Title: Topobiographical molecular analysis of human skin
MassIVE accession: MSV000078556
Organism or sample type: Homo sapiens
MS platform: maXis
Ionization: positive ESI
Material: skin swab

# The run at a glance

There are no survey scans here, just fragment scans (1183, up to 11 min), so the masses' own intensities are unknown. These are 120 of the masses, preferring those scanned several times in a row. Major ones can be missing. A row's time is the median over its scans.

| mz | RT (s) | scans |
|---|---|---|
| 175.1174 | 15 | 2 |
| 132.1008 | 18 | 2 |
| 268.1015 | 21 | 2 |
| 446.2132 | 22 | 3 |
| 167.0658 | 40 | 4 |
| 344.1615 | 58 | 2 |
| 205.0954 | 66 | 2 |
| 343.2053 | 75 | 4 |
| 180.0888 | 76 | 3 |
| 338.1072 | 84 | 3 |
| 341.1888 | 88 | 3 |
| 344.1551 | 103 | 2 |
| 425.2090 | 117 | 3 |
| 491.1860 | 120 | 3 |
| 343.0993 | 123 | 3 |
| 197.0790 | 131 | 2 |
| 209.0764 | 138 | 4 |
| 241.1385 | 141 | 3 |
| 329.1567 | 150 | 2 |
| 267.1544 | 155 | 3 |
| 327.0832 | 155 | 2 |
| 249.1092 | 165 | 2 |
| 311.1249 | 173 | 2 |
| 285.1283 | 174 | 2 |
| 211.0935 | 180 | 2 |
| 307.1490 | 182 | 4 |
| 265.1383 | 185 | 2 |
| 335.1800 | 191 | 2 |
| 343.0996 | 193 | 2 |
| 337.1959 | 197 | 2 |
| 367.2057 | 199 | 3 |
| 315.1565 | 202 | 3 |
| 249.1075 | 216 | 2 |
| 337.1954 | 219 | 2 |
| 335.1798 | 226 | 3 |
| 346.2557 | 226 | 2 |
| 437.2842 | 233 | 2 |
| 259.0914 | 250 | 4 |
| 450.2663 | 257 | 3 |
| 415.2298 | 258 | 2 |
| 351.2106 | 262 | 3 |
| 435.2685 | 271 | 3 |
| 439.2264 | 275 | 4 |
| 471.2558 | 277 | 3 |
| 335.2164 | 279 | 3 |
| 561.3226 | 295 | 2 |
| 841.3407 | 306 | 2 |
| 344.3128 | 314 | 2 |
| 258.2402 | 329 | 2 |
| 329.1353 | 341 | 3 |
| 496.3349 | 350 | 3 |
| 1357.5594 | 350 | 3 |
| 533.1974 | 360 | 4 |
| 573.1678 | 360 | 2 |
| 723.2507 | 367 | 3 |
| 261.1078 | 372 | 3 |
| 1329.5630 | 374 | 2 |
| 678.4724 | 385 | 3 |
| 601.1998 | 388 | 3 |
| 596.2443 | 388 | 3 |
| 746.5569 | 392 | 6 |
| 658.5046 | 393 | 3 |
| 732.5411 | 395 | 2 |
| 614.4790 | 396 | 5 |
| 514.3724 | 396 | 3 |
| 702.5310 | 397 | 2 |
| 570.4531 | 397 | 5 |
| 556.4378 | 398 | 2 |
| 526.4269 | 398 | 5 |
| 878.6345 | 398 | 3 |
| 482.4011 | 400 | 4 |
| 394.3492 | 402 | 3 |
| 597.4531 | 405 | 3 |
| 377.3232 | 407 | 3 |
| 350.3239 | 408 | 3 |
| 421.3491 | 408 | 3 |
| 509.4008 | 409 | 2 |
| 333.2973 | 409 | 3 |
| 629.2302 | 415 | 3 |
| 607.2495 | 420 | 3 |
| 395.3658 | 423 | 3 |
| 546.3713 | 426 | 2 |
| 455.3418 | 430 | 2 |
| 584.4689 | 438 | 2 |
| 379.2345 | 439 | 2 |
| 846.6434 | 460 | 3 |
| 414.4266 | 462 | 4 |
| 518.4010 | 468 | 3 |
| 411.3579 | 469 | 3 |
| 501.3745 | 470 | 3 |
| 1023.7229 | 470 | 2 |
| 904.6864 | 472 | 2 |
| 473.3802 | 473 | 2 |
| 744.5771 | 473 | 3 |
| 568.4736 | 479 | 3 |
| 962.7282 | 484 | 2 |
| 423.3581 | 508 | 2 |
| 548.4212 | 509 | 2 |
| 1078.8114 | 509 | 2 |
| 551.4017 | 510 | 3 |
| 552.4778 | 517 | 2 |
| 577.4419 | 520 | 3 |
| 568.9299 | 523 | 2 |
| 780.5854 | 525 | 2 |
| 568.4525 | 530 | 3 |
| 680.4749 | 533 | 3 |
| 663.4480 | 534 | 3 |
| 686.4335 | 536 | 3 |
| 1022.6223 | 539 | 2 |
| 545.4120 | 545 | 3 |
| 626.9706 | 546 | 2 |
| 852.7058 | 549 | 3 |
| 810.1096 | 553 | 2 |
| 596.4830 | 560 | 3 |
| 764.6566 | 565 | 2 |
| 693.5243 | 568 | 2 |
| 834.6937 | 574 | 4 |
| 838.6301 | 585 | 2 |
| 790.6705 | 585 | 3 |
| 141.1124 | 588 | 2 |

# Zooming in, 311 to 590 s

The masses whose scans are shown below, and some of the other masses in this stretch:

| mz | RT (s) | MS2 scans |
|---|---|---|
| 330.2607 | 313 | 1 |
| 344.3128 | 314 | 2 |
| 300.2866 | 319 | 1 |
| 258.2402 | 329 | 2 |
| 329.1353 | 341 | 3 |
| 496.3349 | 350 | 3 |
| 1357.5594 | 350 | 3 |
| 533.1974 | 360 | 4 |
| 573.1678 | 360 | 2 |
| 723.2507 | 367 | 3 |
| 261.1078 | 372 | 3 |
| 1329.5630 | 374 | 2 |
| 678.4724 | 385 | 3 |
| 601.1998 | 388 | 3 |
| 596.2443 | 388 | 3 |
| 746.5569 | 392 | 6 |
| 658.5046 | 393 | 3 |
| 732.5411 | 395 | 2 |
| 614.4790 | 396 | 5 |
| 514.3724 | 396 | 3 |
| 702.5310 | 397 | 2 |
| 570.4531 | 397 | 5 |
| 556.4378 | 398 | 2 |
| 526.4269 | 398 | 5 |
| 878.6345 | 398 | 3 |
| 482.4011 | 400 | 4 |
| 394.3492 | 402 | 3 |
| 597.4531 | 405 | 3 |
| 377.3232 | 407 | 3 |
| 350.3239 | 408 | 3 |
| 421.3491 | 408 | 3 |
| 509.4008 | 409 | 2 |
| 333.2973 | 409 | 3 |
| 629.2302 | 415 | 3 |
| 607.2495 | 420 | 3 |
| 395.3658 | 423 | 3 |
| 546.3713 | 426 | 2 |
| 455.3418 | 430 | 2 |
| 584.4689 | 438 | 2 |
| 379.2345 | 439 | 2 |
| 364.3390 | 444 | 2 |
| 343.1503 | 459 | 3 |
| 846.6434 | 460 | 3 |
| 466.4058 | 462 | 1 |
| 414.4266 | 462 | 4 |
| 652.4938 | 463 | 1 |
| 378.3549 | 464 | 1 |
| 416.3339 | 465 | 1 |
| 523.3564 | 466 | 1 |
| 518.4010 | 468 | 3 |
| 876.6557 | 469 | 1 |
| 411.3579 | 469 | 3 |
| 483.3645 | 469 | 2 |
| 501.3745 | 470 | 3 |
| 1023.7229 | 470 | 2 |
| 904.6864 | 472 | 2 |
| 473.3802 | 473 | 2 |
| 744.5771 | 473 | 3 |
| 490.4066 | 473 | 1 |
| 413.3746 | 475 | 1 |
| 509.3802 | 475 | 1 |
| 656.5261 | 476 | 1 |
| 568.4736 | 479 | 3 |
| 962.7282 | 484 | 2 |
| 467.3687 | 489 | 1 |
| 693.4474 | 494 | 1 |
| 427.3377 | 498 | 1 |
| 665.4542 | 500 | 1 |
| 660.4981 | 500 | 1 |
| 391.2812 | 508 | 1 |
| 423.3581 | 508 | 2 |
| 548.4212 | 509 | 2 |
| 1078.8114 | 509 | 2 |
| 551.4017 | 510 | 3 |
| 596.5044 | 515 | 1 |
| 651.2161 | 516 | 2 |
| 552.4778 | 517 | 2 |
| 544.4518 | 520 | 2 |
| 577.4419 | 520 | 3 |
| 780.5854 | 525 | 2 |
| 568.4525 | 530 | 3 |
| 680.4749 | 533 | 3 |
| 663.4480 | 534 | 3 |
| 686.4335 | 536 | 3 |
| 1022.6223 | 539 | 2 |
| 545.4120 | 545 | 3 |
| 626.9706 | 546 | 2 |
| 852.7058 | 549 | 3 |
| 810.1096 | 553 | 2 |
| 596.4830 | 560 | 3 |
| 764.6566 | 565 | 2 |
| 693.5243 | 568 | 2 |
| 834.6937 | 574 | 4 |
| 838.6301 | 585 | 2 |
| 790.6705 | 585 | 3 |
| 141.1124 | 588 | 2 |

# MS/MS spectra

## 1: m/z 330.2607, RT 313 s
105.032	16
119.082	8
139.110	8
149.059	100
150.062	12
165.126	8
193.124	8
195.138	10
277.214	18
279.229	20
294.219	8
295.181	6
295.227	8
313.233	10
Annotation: Best ion formula, uncertain: C18H36NO4+. This scan alone may not settle the call.
Assigned peaks: 313.233: C18H33O4+ (NH3 lost); 295.227: C18H31O3+ (H2O + NH3 lost); 277.214: C18H29O2+ (2 H2O + NH3 lost); 165.126: C11H17O+; 149.059: C9H9O2+; 139.110: C9H15O+ (C9H21NO3 lost); 105.032: C7H5O+

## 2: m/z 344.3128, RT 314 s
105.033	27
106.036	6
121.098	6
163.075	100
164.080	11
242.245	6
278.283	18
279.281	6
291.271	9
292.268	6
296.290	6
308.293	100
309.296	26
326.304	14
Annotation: Ion C20H42NO3+, likely [M+H]+ of C20H41NO3; structure open.

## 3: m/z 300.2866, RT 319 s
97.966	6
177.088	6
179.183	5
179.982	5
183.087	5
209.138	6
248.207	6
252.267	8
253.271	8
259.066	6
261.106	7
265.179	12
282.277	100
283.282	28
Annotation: Best ion formula, uncertain: C18H38NO2+.
Assigned peaks: 282.277: C18H36NO+ (H2O lost); 252.267: C17H34N+ (CH4O2 lost)

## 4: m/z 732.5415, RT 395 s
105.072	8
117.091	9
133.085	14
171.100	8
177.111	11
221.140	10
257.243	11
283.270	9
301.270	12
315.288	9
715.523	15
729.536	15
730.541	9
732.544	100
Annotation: Best ion formula, uncertain: C36H78NO13+.

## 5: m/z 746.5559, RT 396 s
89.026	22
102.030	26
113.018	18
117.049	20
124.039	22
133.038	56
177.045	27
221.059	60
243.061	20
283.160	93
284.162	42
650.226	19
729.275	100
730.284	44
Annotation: Best ion formula, uncertain: C37H80NO13+. This scan alone may not settle the call.

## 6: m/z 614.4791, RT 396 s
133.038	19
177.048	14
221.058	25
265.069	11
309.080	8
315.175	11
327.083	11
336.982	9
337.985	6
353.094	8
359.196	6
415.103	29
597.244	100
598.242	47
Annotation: The ion is C31H68NO10+. This scan alone may not settle the call.

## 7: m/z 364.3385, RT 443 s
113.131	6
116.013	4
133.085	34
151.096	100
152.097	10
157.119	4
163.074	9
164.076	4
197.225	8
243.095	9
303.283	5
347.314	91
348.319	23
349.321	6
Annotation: Ion C20H46NO4+, likely [M+NH4]+ of C20H42O4; structure open.
Assigned peaks: 347.314: C20H43O4+ (NH3 lost); 197.225: C14H29+; 151.096: C6H15O4+; 113.131: C8H17+
Ranked candidates for C20H42O4 [M+NH4]+: 2-[2-(2-tetradecoxyethoxy)ethoxy]ethanol, CCCCCCCCCCCCCCOCCOCCOCCO (0.47); not listed (0.53)

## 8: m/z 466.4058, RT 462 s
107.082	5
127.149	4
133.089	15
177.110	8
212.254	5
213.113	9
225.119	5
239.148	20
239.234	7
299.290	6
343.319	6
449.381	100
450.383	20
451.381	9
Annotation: Ion C25H56NO6+, likely [M+NH4]+ of C25H52O6; structure open.
Assigned peaks: 449.381: C25H53O6+ (NH3 lost); 239.234: C16H31O+; 239.148: C10H23O6+; 127.149: C9H19+
Ranked candidates for C25H52O6 [M+NH4]+: CCCCCCCCCCCCCCCOCCOCCOCCOCCOCCO (0.48); CC(C)CCCC(C)CCCC(C)CCOCCOCCOCCOCCOCCO (0.04); not listed (0.48)

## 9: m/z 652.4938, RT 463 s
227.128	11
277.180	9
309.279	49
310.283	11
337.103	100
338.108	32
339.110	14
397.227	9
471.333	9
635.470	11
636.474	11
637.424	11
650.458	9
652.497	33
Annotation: The ion is C34H70NO10+. This scan alone may not settle the call.

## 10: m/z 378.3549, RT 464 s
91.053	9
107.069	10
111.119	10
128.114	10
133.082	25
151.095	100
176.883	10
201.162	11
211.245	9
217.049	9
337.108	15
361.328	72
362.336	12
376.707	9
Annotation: Ion C21H48NO4+, likely [M+NH4]+ of C21H44O4; structure open. This scan alone may not settle the call.
Assigned peaks: 361.328: C21H45O4+ (NH3 lost); 151.095: C6H15O4+; 107.069: C4H11O3+; 91.053: C7H7+
Ranked candidates for C21H44O4 [M+NH4]+: 2-[2-(2-pentadecoxyethoxy)ethoxy]ethanol, CCCCCCCCCCCCCCCOCCOCCOCCO (0.19); CC(C)CCCCCCCCCCCCOCCOCCOCCO (in silico) (0.03); not listed (0.78)

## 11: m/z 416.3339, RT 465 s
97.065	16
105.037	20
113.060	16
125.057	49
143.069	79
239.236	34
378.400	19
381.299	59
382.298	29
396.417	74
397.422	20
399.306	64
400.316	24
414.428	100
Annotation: Best ion formula, uncertain: C23H46NO5+. This scan alone may not settle the call.
Assigned peaks: 399.306: C23H43O5+ (NH3 lost); 381.299: C23H41O4+ (H2O + NH3 lost); 239.236: C16H31O+ (C7H15NO4 lost); 143.069: C7H11O3+; 125.057: C7H9O2+; 113.060: C6H9O2+; 97.065: C6H9O+

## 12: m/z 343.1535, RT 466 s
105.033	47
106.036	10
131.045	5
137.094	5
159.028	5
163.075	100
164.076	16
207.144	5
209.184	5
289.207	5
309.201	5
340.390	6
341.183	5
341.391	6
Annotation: Best ion formula, uncertain: C20H23O5+. This scan alone may not settle the call.
Assigned peaks: 163.075: C10H11O2+ (C10H12O3 lost); 159.028: C6H7O5+ (C14H16 lost); 137.094: C9H13O+; 105.033: C7H5O+
Ranked candidates for C20H22O5 [M+H]+: Di(propylene glycol) dibenzoate, CC(COCC(C)OC(=O)c1ccccc1)OC(=O)c1ccccc1 (0.19); 2-(2-benzoyloxypropoxy)propyl benzoate, CC(COC(=O)c1ccccc1)OCC(C)OC(=O)c1ccccc1 (0.11); 3-(3-benzoyloxypropoxy)propyl benzoate, O=C(OCCCOCCCOC(=O)c1ccccc1)c1ccccc1 (0.06); not listed (0.64)

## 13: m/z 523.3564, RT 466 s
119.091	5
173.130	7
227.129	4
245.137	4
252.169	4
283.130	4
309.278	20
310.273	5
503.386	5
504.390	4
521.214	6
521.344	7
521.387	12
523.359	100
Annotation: Best ion formula, uncertain: C28H52NaO7+.
Assigned peaks: 523.359: precursor; 309.278: C20H37O2+; 227.129: C12H19O4+

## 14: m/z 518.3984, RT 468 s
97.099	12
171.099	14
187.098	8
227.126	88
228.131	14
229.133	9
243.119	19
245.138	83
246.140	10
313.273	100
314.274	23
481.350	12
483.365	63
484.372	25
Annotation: Best ion formula, uncertain: C28H56NO7+.
Assigned peaks: 483.365: C28H51O6+ (H2O + NH3 lost); 313.273: C19H37O3+; 245.138: C12H21O5+; 243.119: C12H19O5+; 227.126: C12H19O4+; 171.099: C9H15O3+; 97.099: C7H13+

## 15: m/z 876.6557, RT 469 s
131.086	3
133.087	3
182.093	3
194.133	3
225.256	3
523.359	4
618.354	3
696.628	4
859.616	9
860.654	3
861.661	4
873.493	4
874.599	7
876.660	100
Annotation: The ion is C44H94NO15+. This scan alone may not settle the call.

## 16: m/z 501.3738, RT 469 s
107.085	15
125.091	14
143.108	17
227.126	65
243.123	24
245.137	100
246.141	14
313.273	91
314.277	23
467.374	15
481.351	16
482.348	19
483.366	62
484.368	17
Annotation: Best ion formula, uncertain: C28H53O7+.
Assigned peaks: 483.366: C28H51O6+ (H2O lost); 313.273: C19H37O3+ (C9H16O4 lost); 245.137: C12H21O5+; 243.123: C12H19O5+; 227.126: C12H19O4+; 107.085: C8H11+

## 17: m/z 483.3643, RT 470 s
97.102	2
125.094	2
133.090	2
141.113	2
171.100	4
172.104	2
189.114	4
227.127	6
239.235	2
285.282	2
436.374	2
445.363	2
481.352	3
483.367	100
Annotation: Best ion formula, uncertain: C28H51O6+. May be an in-source fragment.

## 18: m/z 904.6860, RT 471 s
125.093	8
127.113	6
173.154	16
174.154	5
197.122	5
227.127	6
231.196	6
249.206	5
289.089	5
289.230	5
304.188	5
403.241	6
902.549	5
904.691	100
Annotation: Best ion formula, uncertain: C46H98NO15+. This ion alone may not settle the call.

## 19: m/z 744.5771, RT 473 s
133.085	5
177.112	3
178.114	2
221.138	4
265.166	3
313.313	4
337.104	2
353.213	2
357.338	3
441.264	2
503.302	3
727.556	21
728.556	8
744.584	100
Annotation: The ion is C38H82NO12+.
Assigned peaks: 744.584: precursor; 727.556: C38H79O12+ (NH3 lost); 503.302: C22H47O12+; 221.138: C10H21O5+; 177.112: C8H17O4+; 133.085: C6H13O3+

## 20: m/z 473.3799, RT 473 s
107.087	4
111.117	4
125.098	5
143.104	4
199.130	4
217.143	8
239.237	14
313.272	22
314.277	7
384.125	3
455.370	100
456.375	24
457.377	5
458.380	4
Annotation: Best ion formula, uncertain: C27H53O6+.
Assigned peaks: 455.370: C27H51O5+ (H2O lost); 313.272: C19H37O3+ (C8H16O3 lost); 239.237: C16H31O+; 217.143: C11H21O4+; 199.130: C11H19O3+

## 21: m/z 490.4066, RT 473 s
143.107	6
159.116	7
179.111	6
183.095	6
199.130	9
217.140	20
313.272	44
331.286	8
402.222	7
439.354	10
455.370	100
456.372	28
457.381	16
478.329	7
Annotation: Best ion formula, uncertain: C27H56NO6+.
Assigned peaks: 455.370: C27H51O5+ (H2O + NH3 lost); 313.272: C19H37O3+ (C8H19NO3 lost); 217.140: C11H21O4+; 199.130: C11H19O3+; 159.116: C12H15+; 143.107: C8H15O2+

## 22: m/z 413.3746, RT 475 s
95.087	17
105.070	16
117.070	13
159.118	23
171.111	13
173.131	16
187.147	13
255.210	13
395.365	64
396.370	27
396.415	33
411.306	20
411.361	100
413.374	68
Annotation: Best ion formula, uncertain: C29H49O+. This scan alone may not settle the call.
Assigned peaks: 413.374: precursor; 395.365: C29H47+ (H2O lost); 255.210: C19H27+ (C10H22O lost); 187.147: C14H19+; 173.131: C13H17+; 117.070: C9H9+; 105.070: C8H9+; 95.087: C7H11+

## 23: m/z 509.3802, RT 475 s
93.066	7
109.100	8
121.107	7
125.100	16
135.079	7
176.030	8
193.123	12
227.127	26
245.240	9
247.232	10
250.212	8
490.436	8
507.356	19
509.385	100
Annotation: Best ion formula, uncertain: C30H53O6+. This scan alone may not settle the call.

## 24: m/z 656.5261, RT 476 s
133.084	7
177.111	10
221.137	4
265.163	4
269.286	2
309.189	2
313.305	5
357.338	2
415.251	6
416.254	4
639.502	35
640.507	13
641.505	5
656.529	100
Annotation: Best ion formula, uncertain: C34H74NO10+. This ion alone may not settle the call.
Assigned peaks: 656.529: precursor; 639.502: C34H71O10+ (NH3 lost); 415.251: C18H39O10+; 313.305: C20H41O2+; 309.189: C14H29O7+; 265.163: C12H25O6+

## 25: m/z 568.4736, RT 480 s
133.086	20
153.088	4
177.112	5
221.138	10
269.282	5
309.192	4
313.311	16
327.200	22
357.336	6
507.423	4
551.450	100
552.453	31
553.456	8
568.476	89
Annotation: Ion C30H66NO8+, likely [M+NH4]+ of C30H62O8; structure open.
Assigned peaks: 568.476: precursor; 551.450: C30H63O8+ (NH3 lost); 327.200: C14H31O8+; 269.282: C18H37O+
Ranked candidates for C30H62O8 [M+NH4]+: CCCCCCCCCCCCCCCCOCCOCCOCCOCCOCCOCCOCCO (0.52); CCCCCCCCC(CCCCCC)COCCOCCOCCOCCOCCOCCOCCO (0.04); not listed (0.44)

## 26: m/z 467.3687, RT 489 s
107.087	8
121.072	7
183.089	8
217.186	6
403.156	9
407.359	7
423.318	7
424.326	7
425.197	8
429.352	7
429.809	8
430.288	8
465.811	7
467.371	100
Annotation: The ion is C26H52NaO5+. This ion alone may not settle the call.

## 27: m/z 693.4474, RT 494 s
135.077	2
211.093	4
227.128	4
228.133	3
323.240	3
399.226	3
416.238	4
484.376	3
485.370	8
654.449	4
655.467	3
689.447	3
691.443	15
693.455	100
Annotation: The ion is C37H66NaO10+. This ion alone may not settle the call.

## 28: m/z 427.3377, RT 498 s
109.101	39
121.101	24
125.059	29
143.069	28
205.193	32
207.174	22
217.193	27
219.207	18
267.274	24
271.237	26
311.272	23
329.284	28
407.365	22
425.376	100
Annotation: Best ion formula, uncertain: C25H47O5+. This ion alone may not settle the call.

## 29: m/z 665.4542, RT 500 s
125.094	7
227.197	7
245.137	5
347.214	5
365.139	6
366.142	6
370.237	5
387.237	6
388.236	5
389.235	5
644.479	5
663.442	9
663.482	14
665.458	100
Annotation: The ion is C36H66NaO9+. This ion alone may not settle the call.

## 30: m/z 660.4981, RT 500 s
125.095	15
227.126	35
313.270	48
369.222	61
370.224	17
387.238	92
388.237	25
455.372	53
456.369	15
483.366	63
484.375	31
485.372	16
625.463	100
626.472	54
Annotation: Ion C36H70NO9+, likely [M+NH4]+ of C36H66O9; structure open.
Assigned peaks: 625.463: C36H65O8+ (H2O + NH3 lost); 483.366: C28H51O6+ (C8H19NO3 lost); 456.369: C26H50NO5+; 455.372: C27H51O5+; 387.238: C20H35O7+; 313.270: C19H37O3+; 227.126: C12H19O4+; 125.095: C8H13O+

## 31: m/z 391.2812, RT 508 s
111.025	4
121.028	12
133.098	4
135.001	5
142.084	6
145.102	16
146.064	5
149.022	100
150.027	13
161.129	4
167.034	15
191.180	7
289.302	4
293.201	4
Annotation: Ion C24H39O4+, likely [M+H]+ of C24H38O4; structure open. Class: Benzene and substituted derivatives.
Assigned peaks: 191.180: C14H23+; 167.034: C8H7O4+; 149.022: C8H5O3+; 145.102: C11H13+; 121.028: C7H5O2+

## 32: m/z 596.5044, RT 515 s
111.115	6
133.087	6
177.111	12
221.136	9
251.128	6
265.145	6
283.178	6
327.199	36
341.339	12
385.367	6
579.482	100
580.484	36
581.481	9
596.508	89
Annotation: Ion C32H70NO8+, likely [M+NH4]+ of C32H66O8; structure open. This scan alone may not settle the call.
Assigned peaks: 596.508: precursor; 579.482: C32H67O8+ (NH3 lost); 327.199: C14H31O8+; 111.115: C8H15+
Ranked candidates for C32H66O8 [M+NH4]+: CCCCCCCCCCCCCCCCCCOCCOCCOCCOCCOCCOCCOCCO (0.43); not listed (0.57)

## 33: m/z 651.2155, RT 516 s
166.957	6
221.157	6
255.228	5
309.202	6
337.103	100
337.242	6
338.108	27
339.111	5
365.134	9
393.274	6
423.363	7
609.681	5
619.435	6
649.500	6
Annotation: Best ion formula, uncertain: C36H36NaO10+. This scan alone may not settle the call.
Assigned peaks: 166.957: C4NaO6+

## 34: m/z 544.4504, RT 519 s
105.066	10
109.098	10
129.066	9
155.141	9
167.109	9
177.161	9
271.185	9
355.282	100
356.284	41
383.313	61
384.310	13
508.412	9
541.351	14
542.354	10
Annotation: Ion C31H62NO6+, likely [M+NH4]+ of C31H58O6; structure open. This scan alone may not settle the call.
Assigned peaks: 384.310: C22H42NO4+ (C9H20O2 lost); 383.313: C23H43O4+ (C8H19NO2 lost); 355.282: C21H39O4+ (C10H23NO2 lost); 177.161: C13H21+; 155.141: C10H19O+

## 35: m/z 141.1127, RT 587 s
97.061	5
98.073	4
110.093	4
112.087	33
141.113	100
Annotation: Ion C6H13N4+, likely [M+H]+ of C6H12N4; structure open.
Assigned peaks: 141.113: precursor; 112.087: C5H10N3+ (CH3N lost)

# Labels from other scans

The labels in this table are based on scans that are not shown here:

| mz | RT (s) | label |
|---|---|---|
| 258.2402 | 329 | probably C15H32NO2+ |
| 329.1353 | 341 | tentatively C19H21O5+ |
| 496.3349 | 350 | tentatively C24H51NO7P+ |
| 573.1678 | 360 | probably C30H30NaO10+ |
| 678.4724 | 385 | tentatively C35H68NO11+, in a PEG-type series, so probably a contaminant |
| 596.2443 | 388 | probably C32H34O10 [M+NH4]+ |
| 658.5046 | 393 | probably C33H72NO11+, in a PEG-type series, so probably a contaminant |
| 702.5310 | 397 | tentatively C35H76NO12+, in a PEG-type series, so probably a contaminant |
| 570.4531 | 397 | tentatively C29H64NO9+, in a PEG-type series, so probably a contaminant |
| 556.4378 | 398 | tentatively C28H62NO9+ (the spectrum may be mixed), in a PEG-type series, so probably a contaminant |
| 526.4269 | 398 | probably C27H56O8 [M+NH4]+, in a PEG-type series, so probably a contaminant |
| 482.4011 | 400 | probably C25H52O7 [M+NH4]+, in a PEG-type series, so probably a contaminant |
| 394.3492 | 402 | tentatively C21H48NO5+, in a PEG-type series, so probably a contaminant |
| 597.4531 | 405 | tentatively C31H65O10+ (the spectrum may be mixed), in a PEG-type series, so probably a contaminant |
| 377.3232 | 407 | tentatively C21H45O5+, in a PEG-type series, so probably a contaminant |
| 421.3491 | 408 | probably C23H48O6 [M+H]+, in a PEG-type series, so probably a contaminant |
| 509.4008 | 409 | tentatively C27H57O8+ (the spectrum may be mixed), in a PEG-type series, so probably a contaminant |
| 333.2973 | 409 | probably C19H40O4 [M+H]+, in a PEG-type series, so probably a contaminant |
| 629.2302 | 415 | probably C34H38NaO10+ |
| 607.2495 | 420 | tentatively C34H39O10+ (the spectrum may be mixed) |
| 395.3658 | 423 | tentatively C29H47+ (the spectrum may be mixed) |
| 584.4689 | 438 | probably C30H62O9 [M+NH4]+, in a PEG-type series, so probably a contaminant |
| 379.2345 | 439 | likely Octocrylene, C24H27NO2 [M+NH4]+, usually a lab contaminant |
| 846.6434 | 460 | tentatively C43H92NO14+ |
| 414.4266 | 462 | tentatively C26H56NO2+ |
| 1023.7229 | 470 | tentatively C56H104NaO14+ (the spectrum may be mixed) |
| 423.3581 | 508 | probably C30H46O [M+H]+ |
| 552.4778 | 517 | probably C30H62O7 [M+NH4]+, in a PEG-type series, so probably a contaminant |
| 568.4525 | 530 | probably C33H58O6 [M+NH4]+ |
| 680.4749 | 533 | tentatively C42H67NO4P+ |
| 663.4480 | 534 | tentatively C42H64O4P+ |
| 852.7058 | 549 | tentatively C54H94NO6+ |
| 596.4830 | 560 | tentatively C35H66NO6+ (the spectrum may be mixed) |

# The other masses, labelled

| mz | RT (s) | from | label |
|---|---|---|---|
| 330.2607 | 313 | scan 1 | tentatively C18H36NO4+ |
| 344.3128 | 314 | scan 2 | probably C20H41NO3 [M+H]+ |
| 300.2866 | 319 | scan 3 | tentatively C18H38NO2+ |
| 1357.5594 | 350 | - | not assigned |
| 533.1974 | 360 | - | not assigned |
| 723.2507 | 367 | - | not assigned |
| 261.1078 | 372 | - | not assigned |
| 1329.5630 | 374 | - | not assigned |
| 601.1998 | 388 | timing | probably [M+Na]+ of the molecule that gives 596.2443 (C32H34O10) |
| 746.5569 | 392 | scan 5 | tentatively C37H80NO13+, in a PEG-type series, so probably a contaminant |
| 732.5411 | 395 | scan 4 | tentatively C36H78NO13+, in a PEG-type series, so probably a contaminant |
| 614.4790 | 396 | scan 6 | probably C31H68NO10+, in a PEG-type series, so probably a contaminant |
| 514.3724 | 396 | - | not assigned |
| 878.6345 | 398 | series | probably a PEG-type polymer or detergent, one of a series 44.026 Da apart in neutral mass |
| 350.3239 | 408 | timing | probably [M+NH4]+ of the molecule that gives 333.2973 (C19H40O4), in a PEG-type series, so probably a contaminant |
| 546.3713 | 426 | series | probably a PEG-type polymer or detergent, one of a series 44.026 Da apart in neutral mass |
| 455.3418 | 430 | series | probably a PEG-type polymer or detergent, one of a series 44.026 Da apart in neutral mass |
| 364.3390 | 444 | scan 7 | probably C20H42O4 [M+NH4]+, in a PEG-type series, so probably a contaminant |
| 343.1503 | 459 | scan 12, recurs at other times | tentatively C20H23O5+ (perhaps background, or a peak's tail) |
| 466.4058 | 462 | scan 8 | probably C25H52O6 [M+NH4]+ |
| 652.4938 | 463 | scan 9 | probably C34H70NO10+ |
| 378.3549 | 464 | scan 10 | probably C21H44O4 [M+NH4]+ |
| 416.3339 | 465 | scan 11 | tentatively C23H46NO5+ |
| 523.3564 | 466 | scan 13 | tentatively C28H52NaO7+ |
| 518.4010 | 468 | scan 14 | tentatively C28H56NO7+ |
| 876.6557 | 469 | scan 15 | probably C44H94NO15+ |
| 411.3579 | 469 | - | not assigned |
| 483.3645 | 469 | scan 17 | tentatively C28H51O6+ |
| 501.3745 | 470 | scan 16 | tentatively C28H53O7+ |
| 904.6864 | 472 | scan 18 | tentatively C46H98NO15+ |
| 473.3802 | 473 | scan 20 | tentatively C27H53O6+ |
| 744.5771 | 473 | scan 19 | C38H82NO12+, in a PEG-type series, so probably a contaminant |
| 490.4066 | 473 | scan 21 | tentatively C27H56NO6+ |
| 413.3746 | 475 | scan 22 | tentatively C29H49O+ |
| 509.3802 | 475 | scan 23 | tentatively C30H53O6+ |
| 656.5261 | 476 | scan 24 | tentatively C34H74NO10+, in a PEG-type series, so probably a contaminant |
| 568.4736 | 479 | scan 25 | probably C30H62O8 [M+NH4]+, in a PEG-type series, so probably a contaminant |
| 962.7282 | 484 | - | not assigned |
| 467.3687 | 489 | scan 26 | probably C26H52NaO5+ |
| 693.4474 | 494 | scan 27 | probably C37H66NaO10+ |
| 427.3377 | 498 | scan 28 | tentatively C25H47O5+ |
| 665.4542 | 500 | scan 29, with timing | probably [M+Na]+ of the molecule that gives 660.4981 (C36H66O9) |
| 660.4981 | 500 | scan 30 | probably C36H66O9 [M+NH4]+ |
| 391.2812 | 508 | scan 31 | probably C24H38O4 [M+H]+ |
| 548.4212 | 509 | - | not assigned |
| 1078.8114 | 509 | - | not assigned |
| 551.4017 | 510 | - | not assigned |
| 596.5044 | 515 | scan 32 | probably C32H66O8 [M+NH4]+, in a PEG-type series, so probably a contaminant |
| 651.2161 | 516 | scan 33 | tentatively C36H36NaO10+ |
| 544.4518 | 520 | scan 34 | probably C31H58O6 [M+NH4]+ |
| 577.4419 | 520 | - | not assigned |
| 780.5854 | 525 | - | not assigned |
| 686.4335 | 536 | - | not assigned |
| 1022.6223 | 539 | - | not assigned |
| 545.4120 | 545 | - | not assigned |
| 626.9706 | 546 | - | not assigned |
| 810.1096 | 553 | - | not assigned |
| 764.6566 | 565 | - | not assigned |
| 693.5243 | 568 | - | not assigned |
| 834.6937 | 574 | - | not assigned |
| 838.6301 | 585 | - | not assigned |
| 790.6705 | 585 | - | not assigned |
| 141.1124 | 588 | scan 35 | probably C6H12N4 [M+H]+ |

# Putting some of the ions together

- At 388 s, 2 masses probably come from one molecule, C32H34O10: 596.2443 [M+NH4]+ and 601.1998 [M+Na]+.
- At 409 s, 2 masses probably come from one molecule, C19H40O4, in a PEG-type series, so probably a contaminant: 333.2973 [M+H]+ and 350.3239 [M+NH4]+.
- At 500 s, 2 masses probably come from one molecule, C36H66O9: 660.4981 [M+NH4]+ and 665.4542 [M+Na]+.